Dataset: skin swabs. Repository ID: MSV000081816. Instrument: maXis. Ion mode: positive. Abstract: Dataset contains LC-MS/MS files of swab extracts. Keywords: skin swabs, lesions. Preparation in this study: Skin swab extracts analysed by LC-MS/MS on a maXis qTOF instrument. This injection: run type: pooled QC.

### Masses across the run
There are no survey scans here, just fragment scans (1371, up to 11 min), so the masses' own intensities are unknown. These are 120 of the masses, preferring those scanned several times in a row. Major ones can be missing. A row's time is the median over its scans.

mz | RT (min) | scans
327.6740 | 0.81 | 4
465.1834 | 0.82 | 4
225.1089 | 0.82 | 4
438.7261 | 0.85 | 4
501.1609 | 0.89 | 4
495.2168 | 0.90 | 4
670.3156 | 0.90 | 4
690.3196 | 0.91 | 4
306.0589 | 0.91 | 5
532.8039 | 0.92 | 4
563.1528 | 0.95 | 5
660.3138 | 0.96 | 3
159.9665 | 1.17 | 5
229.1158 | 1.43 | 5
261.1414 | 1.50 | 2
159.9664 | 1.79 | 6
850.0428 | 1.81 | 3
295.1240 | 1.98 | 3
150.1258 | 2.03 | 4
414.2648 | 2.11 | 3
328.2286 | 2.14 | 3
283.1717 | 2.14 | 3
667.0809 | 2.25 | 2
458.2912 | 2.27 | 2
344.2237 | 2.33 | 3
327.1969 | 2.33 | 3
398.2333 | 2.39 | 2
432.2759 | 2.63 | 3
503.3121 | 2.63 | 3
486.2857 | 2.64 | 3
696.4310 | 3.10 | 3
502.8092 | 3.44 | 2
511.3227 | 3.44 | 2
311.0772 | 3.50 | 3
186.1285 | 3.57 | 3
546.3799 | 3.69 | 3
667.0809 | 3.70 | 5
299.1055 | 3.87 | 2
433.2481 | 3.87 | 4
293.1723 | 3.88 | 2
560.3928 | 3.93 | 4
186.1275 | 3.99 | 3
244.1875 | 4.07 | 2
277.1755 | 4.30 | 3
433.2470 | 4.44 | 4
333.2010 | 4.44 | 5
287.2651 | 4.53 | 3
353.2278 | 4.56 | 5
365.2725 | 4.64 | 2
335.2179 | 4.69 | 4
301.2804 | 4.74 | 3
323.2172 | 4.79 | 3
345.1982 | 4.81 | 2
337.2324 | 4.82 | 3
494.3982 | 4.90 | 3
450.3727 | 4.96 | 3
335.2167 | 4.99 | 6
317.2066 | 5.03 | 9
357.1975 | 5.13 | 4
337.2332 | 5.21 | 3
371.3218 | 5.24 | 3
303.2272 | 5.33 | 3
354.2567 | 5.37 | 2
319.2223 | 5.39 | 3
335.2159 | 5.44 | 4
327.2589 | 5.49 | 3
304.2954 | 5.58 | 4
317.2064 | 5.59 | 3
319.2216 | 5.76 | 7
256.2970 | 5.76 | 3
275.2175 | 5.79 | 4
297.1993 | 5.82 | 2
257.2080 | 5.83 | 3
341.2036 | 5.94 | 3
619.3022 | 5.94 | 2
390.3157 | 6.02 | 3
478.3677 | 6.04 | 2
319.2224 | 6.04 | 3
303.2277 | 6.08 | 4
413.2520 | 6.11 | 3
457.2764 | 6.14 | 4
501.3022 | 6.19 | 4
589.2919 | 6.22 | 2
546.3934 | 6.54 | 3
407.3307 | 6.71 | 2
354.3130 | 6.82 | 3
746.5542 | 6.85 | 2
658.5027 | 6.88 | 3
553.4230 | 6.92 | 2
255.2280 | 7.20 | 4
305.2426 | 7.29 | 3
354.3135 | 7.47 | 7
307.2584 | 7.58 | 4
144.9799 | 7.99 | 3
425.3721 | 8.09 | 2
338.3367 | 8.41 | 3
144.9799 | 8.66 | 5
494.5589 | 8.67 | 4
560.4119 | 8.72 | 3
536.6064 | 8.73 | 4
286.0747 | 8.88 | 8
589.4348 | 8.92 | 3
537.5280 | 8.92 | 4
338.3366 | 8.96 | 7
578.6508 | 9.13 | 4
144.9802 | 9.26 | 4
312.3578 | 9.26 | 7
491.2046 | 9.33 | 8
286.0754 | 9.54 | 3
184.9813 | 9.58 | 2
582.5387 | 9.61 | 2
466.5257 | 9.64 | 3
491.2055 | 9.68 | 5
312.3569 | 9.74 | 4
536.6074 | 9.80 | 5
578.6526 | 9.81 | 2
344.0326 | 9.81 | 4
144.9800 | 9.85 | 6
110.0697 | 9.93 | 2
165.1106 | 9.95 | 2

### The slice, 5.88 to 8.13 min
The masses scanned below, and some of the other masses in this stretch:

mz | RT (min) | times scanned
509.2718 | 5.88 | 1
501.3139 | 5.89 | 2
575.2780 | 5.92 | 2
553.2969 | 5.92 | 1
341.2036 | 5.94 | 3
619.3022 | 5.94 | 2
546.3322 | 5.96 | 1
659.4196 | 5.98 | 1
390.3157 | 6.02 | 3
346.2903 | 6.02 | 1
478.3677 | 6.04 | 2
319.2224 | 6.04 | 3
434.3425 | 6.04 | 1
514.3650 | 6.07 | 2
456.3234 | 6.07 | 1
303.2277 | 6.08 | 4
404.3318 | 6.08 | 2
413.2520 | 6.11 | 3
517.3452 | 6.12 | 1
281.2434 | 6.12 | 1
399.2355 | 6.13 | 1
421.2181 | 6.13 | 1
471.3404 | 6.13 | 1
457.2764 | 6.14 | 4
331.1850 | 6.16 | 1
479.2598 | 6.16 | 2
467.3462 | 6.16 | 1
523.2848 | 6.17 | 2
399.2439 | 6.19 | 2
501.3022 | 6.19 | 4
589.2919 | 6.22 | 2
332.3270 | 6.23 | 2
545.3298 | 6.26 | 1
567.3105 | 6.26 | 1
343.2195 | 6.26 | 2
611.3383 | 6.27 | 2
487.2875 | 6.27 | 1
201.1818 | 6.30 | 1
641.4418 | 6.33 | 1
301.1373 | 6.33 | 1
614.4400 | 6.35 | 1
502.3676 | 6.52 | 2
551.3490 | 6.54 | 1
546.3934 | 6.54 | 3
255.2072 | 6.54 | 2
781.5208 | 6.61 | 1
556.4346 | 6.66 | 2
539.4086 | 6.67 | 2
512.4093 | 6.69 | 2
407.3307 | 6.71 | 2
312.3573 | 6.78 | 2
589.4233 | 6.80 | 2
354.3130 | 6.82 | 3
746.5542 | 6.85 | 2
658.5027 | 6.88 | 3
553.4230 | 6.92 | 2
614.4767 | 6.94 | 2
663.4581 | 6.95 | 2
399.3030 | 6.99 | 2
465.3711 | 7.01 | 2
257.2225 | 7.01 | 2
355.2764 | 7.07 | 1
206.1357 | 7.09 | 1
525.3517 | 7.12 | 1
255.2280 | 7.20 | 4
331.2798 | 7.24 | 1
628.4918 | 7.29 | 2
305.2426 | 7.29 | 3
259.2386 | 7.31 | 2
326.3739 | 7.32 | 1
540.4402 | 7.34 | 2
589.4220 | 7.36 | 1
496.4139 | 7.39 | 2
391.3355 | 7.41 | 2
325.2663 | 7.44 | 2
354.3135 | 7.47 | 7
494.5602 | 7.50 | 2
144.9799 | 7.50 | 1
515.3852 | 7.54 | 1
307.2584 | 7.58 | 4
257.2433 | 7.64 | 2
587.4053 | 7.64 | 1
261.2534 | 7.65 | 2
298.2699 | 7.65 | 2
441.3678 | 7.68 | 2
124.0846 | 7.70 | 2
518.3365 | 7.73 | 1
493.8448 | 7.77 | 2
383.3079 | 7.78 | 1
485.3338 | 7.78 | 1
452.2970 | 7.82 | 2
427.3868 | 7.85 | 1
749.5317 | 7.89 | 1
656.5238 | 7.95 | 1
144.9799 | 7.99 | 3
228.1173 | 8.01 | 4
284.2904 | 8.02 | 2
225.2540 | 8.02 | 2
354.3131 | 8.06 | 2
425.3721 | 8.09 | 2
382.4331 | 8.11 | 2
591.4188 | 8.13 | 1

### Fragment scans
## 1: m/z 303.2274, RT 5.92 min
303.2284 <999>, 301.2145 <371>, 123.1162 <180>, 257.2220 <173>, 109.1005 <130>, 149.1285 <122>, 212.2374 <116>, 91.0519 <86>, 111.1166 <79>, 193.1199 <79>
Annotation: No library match. Formula candidates: C15H31N2O4+, score 0.90. Top candidate: [M+H]+ of C15H30N2O4. If C15H31N2O4+: assigned ions: 257.2220 C14H29N2O2+, 212.2374 C14H30N+, 149.1285 C6H17N2O2+, 123.1162 C9H15+, 111.1166 C8H15+, 109.1005 C8H13+, 91.0519 C2H7N2O2+. Precursor loses CH2O2 to 257.2220.

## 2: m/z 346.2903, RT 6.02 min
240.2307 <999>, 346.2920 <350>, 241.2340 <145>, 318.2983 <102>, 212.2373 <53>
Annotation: Best ion formula, uncertain: C19H40NO4+.
Assigned peaks: m/z 212.2373 C14H30N+; m/z 240.2307 C15H30NO+; m/z 318.2983 C18H40NO3+; m/z 346.2920 precursor

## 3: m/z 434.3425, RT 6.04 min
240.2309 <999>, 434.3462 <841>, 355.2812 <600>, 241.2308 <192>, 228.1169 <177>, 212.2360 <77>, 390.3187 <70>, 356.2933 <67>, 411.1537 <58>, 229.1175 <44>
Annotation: Best ion formula, uncertain: C23H48NO6+. This scan alone may not settle the call.
Assigned peaks: m/z 212.2360 C14H30N+; m/z 240.2309 C15H30NO+; m/z 355.2812 C21H39O4+; m/z 390.3187 C21H44NO5+; m/z 434.3462 precursor
Structure candidates for C23H47NO6 [M+H]+, most likely first: CCCCCCCCCCCCN(C=O)CCOCCOCCOCCOCCO (in silico) (0.15); not listed (0.85)

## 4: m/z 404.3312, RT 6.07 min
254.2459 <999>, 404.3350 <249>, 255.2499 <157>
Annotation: C22H46NO5+; most likely C22H45NO5 as [M+H]+. No structure assigned.
Assigned peaks: m/z 254.2459 C16H32NO+; m/z 404.3350 precursor
Structure candidates for C22H45NO5 [M+H]+, most likely first: CCCCCCCCCCCCN(CCOCCOCCOCCO)C(C)=O (in silico) (0.16); not listed (0.84)

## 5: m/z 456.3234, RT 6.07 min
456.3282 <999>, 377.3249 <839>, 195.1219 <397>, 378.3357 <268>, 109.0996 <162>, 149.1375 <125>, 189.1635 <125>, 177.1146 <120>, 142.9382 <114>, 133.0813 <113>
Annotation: Best ion formula, uncertain: C23H47NNaO6+. Another ion of the same compound would help confirm this.
Assigned peaks: m/z 189.1635 C14H21+; m/z 195.1219 C8H19O5+; m/z 377.3249 C21H45O5+; m/z 378.3357 C22H45NNaO2+; m/z 456.3282 precursor

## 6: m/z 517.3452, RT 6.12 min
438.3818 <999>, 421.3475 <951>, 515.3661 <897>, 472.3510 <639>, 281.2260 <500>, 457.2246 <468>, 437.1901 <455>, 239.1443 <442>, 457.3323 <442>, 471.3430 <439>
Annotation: Best ion formula, uncertain: C31H49O6+. This scan alone may not settle the call. Some main peaks are unassigned, so the spectrum may be mixed.

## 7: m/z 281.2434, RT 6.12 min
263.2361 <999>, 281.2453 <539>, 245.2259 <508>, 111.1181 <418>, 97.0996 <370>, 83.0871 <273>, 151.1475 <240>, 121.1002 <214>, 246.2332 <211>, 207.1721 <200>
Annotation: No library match. Formula: undetermined. Low-mass fragments fit 97.0996 C7H13+.

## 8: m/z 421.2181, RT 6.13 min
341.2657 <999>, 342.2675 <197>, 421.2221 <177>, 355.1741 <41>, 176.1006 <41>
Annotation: Best ion formula, uncertain: C18H38NaO7S+. This scan alone may not settle the call.
Assigned peaks: m/z 341.2657 C18H38NaO4+; m/z 355.1741 C15H31O7S+; m/z 421.2221 precursor
Structure candidates for C18H38O7S [M+Na]+, most likely first: 2-[2-(2-dodecoxyethoxy)ethoxy]ethyl hydrogen sulfate, CCCCCCCCCCCCOCCOCCOCCOS(=O)(=O)O (0.33); not listed (0.67)

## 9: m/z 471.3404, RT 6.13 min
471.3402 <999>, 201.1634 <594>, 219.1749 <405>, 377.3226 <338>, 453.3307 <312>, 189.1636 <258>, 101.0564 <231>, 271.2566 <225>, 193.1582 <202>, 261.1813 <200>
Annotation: Composition C30H47O4+; not identified further. This scan alone may not settle the call. Some main peaks are unassigned, so the spectrum may be mixed.

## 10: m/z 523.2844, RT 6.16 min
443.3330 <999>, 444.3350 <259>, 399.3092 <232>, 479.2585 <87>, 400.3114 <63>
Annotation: Best ion formula, uncertain: C23H48NaO9S+. This scan alone may not settle the call.
Assigned peaks: m/z 399.3092 C21H44NaO5+; m/z 443.3330 C23H48NaO6+; m/z 479.2585 C21H44NaO8S+
Structure candidates for C23H48O9S [M+Na]+, most likely first: CCCCCCCCCCCCCOCCOCCOCCOCCOCCOS(=O)(=O)O (0.33); not listed (0.67)

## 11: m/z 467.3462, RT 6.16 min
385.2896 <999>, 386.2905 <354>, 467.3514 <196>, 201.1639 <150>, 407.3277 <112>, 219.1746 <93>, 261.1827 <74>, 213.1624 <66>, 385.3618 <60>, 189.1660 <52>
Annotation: Best ion formula, uncertain: C31H47O3+. This scan alone may not settle the call.
Assigned peaks: m/z 201.1639 C15H21+; m/z 213.1624 C16H21+; m/z 219.1746 C15H23O+; m/z 261.1827 C17H25O2+; m/z 385.2896 C29H37+; m/z 407.3277 C29H43O+; m/z 467.3514 precursor
Structure candidates for C31H50O5 [M+H-2H2O]+, most likely first: Tormentic acid methyl ester, COC(=O)C12CCC(C)C(C)(O)C1C1=CCC3C4(C)CC(O)C(O)C(C)(C)C4CCC3(C)C1(C)CC2 (0.10); not listed (0.90)

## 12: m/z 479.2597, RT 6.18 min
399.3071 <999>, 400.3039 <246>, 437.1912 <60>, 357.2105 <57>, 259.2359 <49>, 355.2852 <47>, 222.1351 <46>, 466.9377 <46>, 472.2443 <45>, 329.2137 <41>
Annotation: Likely CCCCCCCCCCCCCOCCOCCOCCOCCOS(=O)(=O)O or a close isomer (C21H44O8S, [M+Na]+).
Assigned peaks: m/z 355.2852 C19H40NaO4+; m/z 399.3071 C21H44NaO5+

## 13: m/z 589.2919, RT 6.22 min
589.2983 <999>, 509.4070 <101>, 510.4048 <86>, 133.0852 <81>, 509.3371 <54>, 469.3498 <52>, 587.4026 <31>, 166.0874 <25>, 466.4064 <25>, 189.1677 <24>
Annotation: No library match. Formula: undetermined. Precursor loses SO3 to 509.3371.

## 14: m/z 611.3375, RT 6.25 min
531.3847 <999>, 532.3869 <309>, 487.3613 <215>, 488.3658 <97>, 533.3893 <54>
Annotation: C27H56NaO11S+; most likely C27H56O11S as [M+Na]+. No structure assigned. This scan alone may not settle the call.
Assigned peaks: m/z 487.3613 C25H52NaO7+; m/z 531.3847 C27H56NaO8+
Structure candidates for C27H56O11S [M+Na]+, most likely first: CCCCCCCCCCCCCOCCOCCOCCOCCOCCOCCOCCOS(=O)(=O)O (0.42); not listed (0.58)

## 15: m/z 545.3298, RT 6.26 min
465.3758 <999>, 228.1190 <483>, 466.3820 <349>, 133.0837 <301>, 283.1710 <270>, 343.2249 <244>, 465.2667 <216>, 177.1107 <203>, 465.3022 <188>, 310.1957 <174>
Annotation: Best ion formula, uncertain: C25H53O10S+. This scan alone may not settle the call.

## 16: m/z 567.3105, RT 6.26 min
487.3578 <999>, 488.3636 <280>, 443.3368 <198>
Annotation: Likely CCCCCCCCCCCCCOCCOCCOCCOCCOCCOCCOS(=O)(=O)O or a close isomer (C25H52O10S, [M+Na]+). Likely class: Organic sulfuric acids and derivatives.
Assigned peaks: m/z 443.3368 C23H48NaO6+; m/z 487.3578 C25H52NaO7+

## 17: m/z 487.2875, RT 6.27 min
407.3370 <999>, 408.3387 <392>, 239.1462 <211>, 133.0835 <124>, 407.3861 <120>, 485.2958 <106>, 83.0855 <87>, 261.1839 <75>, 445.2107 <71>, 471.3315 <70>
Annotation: Best ion formula, uncertain: C22H47O9S+. This scan alone may not settle the call.
Assigned peaks: m/z 83.0855 C6H11+; m/z 261.1839 C17H25O2+; m/z 407.3370 C22H47O6+
Structure candidates for C22H46O9S [M+H]+, most likely first: C12-alkyl-5-ethoxy-sulfate, CCCCCCCCCCCCOCCOCCOCCOCCOCCOS(=O)(=O)O (0.46); not listed (0.54)

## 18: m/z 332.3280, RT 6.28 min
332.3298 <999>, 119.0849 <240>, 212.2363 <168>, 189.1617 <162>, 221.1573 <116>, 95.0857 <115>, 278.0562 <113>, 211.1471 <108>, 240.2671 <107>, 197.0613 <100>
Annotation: Composition C23H42N+; not identified further. This scan alone may not settle the call.

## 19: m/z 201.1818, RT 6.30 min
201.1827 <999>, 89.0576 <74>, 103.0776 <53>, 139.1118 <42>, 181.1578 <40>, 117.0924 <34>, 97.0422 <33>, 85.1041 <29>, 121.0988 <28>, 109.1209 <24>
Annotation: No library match. Formula: undetermined.

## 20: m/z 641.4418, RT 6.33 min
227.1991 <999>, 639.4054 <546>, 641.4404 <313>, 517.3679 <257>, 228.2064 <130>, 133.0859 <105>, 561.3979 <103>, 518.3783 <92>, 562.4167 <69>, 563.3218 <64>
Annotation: Likely CCCCCCCCCCCC(=O)OCCOCCOCCOCCOCCOCCOCCOCCOCCOCCO or a close isomer (C32H64O12, [M+H]+). This scan alone may not settle the call.
Assigned peaks: m/z 133.0859 C6H13O3+; m/z 227.1991 C14H27O2+; m/z 561.3979 C30H57O9+; m/z 641.4404 precursor

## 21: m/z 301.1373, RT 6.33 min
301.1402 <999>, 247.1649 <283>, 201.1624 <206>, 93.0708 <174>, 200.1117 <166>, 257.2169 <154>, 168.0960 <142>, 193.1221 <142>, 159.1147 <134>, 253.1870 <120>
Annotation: Best ion formula, uncertain: C16H22NaO4+. Another ion of the same compound would help confirm this.

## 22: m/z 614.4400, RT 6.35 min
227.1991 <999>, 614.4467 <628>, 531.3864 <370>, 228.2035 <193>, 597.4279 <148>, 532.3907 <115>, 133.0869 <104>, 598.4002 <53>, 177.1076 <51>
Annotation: Tentatively CCCCCCCCCCCC(=O)OCCOCCOCCOCCOCCOCCOCCOCCOCCO or a related isomer (C30H60O11, [M+NH4]+). This scan alone may not settle the call.
Assigned peaks: m/z 133.0869 C6H13O3+; m/z 227.1991 C14H27O2+; m/z 531.3864 C29H55O8+; m/z 614.4467 precursor

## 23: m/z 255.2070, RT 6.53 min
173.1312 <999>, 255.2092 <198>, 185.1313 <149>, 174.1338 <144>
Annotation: Composition C19H27+; not identified further.
Assigned peaks: m/z 173.1312 C13H17+; m/z 185.1313 C14H17+; m/z 255.2092 precursor

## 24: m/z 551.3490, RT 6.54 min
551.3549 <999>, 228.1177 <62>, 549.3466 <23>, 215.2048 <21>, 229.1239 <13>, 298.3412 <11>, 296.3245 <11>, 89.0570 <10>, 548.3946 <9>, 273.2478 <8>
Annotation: Best ion formula, uncertain: C29H52NaO8+. Another ion of the same compound would help confirm this.

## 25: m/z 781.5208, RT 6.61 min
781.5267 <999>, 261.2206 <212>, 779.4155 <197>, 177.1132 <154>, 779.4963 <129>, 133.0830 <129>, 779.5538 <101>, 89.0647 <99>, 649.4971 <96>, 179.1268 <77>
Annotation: Best ion formula, uncertain: C38H78NaO14+. Another ion of the same compound would help confirm this.

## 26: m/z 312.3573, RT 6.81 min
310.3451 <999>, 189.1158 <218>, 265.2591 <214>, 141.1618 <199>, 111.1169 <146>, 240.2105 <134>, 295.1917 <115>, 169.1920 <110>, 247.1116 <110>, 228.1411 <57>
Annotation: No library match. Formula: undetermined. Low-mass fragments fit 141.1618 C10H21+, 111.1169 C8H15+.

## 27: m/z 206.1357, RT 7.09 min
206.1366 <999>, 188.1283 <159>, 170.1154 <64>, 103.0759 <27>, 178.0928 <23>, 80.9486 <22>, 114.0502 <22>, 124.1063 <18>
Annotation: Composition C9H20NO4+; not identified further.
Assigned peaks: m/z 103.0759 C5H11O2+; m/z 170.1154 C9H16NO2+; m/z 188.1283 C9H18NO3+; m/z 206.1366 precursor
Structure candidates for C9H19NO4 [M+H]+, most likely first: Dexpanthenol, CC(C)(CO)C(O)C(=O)NCCCO (0.07); 2-(hydroxymethyl)-6-propylpiperidine-3,4,5-triol, CCCC1NC(CO)C(O)C(O)C1O (0.06); not listed (0.87)

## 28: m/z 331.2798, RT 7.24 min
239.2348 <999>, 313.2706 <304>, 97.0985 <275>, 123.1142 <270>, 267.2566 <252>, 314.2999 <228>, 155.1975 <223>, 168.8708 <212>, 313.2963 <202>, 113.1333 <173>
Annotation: Best ion formula, uncertain: C19H39O4+. Another ion of the same compound would help confirm this.

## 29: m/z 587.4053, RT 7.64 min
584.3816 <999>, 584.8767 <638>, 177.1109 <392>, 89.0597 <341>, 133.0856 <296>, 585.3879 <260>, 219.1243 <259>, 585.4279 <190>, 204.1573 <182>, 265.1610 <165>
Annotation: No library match. Formula: undetermined. Low-mass fragments fit 89.0597 C4H9O2+. Often a marker: 89.0597 (polyethylene glycol unit); isomers are possible.

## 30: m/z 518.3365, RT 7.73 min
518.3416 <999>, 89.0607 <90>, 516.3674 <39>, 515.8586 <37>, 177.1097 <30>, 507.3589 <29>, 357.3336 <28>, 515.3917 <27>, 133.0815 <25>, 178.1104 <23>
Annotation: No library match. Formula: undetermined. Low-mass fragments fit 89.0607 C4H9O2+. Often a marker: 89.0607 (polyethylene glycol unit); isomers are possible.

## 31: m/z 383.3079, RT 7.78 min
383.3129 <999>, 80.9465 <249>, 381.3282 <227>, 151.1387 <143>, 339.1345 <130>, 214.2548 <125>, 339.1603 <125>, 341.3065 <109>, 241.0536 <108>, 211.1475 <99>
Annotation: Best ion formula, uncertain: C21H44NaO4+. Another ion of the same compound would help confirm this.

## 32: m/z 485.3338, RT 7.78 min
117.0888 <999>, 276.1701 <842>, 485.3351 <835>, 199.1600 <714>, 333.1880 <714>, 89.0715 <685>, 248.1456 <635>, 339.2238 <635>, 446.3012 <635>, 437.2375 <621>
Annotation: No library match. Formula: undetermined. Low-mass fragments fit 89.0715 C3H9N2O+.

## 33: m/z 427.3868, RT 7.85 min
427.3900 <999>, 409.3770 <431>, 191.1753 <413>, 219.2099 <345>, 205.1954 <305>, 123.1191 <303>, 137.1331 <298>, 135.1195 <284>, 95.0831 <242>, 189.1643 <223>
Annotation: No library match. Formula candidates: C25H51N2O3+, score 0.46. Precursor loses H2O to 409.3770. Low-mass fragments fit 137.1331 C10H17+.

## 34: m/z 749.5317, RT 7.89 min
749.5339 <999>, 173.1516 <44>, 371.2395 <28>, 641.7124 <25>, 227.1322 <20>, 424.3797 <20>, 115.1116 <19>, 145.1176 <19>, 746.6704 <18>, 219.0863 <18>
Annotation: Best ion formula, uncertain: C38H78NaO12+. Another ion of the same compound would help confirm this.

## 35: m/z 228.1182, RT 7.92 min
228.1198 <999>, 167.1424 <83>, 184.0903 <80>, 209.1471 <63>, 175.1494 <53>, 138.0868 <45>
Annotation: Best ion formula, uncertain: C9H19NNaO4+. Another ion of the same compound would help confirm this.

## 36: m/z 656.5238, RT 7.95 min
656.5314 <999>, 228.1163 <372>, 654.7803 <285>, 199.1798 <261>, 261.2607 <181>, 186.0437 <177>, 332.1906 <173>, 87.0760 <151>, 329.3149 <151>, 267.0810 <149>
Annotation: Best ion formula, uncertain: C34H74NO10+. This scan alone may not settle the call. Some main peaks are unassigned, so the spectrum may be mixed.

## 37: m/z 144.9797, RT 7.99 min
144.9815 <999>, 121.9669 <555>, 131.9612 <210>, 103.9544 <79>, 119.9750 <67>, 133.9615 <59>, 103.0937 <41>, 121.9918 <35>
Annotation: Reads as inorganic or metal-containing ion. This scan alone may not settle the call.

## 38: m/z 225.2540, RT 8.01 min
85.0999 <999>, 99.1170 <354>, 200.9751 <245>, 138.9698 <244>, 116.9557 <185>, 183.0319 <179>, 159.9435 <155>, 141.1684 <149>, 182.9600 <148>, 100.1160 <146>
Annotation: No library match. Formula: undetermined. Low-mass fragments fit 85.0999 C6H13+.

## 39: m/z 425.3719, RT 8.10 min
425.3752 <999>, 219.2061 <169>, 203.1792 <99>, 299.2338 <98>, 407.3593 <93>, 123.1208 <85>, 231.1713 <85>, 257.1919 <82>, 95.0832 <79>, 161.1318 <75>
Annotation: Composition C30H49O+; not identified further. This scan alone may not settle the call.

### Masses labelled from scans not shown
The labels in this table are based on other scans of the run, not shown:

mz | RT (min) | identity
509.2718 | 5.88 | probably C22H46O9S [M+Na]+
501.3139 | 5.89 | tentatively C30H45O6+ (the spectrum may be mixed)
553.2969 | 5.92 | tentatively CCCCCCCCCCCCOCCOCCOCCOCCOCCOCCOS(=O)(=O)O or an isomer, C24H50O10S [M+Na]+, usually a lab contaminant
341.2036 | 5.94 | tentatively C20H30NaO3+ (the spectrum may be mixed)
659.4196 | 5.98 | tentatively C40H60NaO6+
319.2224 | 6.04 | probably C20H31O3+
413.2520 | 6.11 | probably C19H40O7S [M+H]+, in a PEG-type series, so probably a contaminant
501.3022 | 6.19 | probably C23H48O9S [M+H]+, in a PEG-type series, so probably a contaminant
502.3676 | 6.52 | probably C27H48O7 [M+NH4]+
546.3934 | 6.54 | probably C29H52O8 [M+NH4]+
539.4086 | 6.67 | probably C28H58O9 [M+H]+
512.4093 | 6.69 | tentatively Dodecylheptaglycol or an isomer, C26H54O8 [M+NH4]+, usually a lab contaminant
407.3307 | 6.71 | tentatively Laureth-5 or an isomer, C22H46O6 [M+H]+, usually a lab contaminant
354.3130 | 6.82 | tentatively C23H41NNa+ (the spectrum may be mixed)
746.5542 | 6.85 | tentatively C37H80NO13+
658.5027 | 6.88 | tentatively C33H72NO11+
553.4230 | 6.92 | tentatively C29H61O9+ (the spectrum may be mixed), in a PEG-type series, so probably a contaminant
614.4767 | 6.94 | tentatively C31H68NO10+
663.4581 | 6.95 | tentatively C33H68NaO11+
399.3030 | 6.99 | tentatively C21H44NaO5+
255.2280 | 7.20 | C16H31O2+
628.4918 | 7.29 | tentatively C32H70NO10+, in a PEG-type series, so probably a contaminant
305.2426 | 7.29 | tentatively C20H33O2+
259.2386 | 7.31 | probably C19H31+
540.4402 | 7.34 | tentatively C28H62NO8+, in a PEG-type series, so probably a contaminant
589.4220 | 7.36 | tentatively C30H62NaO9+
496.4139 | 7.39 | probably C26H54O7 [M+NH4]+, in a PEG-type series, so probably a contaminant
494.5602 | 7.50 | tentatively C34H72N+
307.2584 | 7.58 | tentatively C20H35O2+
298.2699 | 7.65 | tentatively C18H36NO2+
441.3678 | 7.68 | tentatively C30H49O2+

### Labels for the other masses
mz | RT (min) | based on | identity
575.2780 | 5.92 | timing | probably [M+2Na-H]+ of the molecule that gives 553.2969 (tentatively CCCCCCCCCCCCOCCOCCOCCOCCOCCOCCOS(=O)(=O)O or an isomer), usually a lab contaminant
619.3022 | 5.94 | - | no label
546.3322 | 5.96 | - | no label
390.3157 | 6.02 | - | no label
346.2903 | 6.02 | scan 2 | tentatively C19H40NO4+
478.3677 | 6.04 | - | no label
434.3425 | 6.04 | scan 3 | tentatively C23H48NO6+
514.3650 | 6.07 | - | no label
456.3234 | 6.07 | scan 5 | tentatively C23H47NNaO6+
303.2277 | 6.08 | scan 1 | no label
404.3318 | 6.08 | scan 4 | probably C22H45NO5 [M+H]+
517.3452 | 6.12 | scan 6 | tentatively C31H49O6+ (the spectrum may be mixed)
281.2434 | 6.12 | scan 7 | no label
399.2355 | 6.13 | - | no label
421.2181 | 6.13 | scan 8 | tentatively C18H38NaO7S+
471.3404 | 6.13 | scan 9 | probably C30H47O4+ (the spectrum may be mixed)
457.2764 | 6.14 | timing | probably [M+H]+ of the molecule that gives 479.2598 (likely CCCCCCCCCCCCCOCCOCCOCCOCCOS(=O)(=O)O or an isomer), usually a lab contaminant
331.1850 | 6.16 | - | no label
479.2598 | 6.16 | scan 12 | likely CCCCCCCCCCCCCOCCOCCOCCOCCOS(=O)(=O)O or an isomer, C21H44O8S [M+Na]+, usually a lab contaminant
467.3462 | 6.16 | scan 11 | tentatively C31H47O3+
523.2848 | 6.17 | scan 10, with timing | probably [M+Na]+ of the molecule that gives 501.3022 (C23H48O9S), in a PEG-type series, so probably a contaminant
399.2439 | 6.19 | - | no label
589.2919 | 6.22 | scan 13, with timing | probably [M+2Na-H]+ of the molecule that gives 567.3105 (likely CCCCCCCCCCCCCOCCOCCOCCOCCOCCOCCOS(=O)(=O)O or an isomer), usually a lab contaminant
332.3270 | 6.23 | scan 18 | probably C23H42N+
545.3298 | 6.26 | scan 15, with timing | probably [M+H]+ of the molecule that gives 567.3105 (likely CCCCCCCCCCCCCOCCOCCOCCOCCOCCOCCOS(=O)(=O)O or an isomer), usually a lab contaminant
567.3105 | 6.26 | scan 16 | likely CCCCCCCCCCCCCOCCOCCOCCOCCOCCOCCOS(=O)(=O)O or an isomer, C25H52O10S [M+Na]+, usually a lab contaminant
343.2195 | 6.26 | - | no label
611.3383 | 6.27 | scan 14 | probably C27H56O11S [M+Na]+
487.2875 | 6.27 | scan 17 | tentatively C22H47O9S+
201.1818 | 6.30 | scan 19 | no label
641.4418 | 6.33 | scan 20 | likely CCCCCCCCCCCC(=O)OCCOCCOCCOCCOCCOCCOCCOCCOCCOCCO or an isomer, C32H64O12 [M+H]+, usually a lab contaminant
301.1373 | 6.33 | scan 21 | tentatively C16H22NaO4+
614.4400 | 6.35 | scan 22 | tentatively CCCCCCCCCCCC(=O)OCCOCCOCCOCCOCCOCCOCCOCCOCCO or an isomer, C30H60O11 [M+NH4]+, usually a lab contaminant
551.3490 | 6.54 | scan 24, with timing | probably [M+Na]+ of the molecule that gives 546.3934 (C29H52O8)
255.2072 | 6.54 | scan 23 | C19H27+
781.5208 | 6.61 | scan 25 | tentatively C38H78NaO14+
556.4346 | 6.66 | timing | probably [M+NH4]+ of the molecule that gives 539.4086 (C28H58O9)
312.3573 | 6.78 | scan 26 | no label
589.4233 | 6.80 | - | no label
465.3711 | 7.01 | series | probably a PEG-type polymer or detergent, in a series 44.026 Da apart in neutral mass
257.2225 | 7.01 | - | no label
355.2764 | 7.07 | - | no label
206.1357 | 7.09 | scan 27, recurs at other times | C9H20NO4+ (perhaps background, or a peak's tail)
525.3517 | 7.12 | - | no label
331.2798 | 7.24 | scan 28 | tentatively C19H39O4+
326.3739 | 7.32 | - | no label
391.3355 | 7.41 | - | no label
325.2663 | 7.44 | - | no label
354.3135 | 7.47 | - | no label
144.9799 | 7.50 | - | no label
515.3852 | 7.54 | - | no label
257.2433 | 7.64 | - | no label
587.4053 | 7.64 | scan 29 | no label
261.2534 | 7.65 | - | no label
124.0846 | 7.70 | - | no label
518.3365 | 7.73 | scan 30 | no label
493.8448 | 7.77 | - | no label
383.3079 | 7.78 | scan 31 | tentatively C21H44NaO4+
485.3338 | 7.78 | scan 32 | no label
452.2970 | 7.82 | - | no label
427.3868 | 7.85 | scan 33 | no label
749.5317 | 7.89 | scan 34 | tentatively C38H78NaO12+
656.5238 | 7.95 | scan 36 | tentatively C34H74NO10+ (the spectrum may be mixed)
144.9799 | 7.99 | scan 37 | probably an inorganic or metal-containing ion
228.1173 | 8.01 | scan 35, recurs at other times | tentatively C9H19NNaO4+ (perhaps background, or a peak's tail)
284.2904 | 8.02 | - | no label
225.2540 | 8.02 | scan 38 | no label
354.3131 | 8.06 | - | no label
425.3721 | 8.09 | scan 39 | probably C30H49O+
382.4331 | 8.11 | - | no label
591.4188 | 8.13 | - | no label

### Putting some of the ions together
- At 5.92 min, 2 masses probably come from one molecule, tentatively CCCCCCCCCCCCOCCOCCOCCOCCOCCOCCOS(=O)(=O)O or an isomer (C24H50O10S), usually a lab contaminant: 553.2969 [M+Na]+ and 575.2780 [M+2Na-H]+.
- At 6.16 min, 2 masses probably come from one molecule, likely CCCCCCCCCCCCCOCCOCCOCCOCCOS(=O)(=O)O or an isomer (C21H44O8S), usually a lab contaminant: 479.2598 [M+Na]+ and 457.2764 [M+H]+.
- At 6.19 min, 2 masses probably come from one molecule, C23H48O9S, in a PEG-type series, so probably a contaminant: 501.3022 [M+H]+ and 523.2848 [M+Na]+.
- At 6.26 min, 3 masses probably come from one molecule, likely CCCCCCCCCCCCCOCCOCCOCCOCCOCCOCCOS(=O)(=O)O or an isomer (C25H52O10S), usually a lab contaminant: 567.3105 [M+Na]+, 545.3298 [M+H]+ and 589.2919 [M+2Na-H]+.
- At 6.54 min, 2 masses probably come from one molecule, C29H52O8: 546.3934 [M+NH4]+ and 551.3490 [M+Na]+.
- At 6.67 min, 2 masses probably come from one molecule, C28H58O9: 539.4086 [M+H]+ and 556.4346 [M+NH4]+.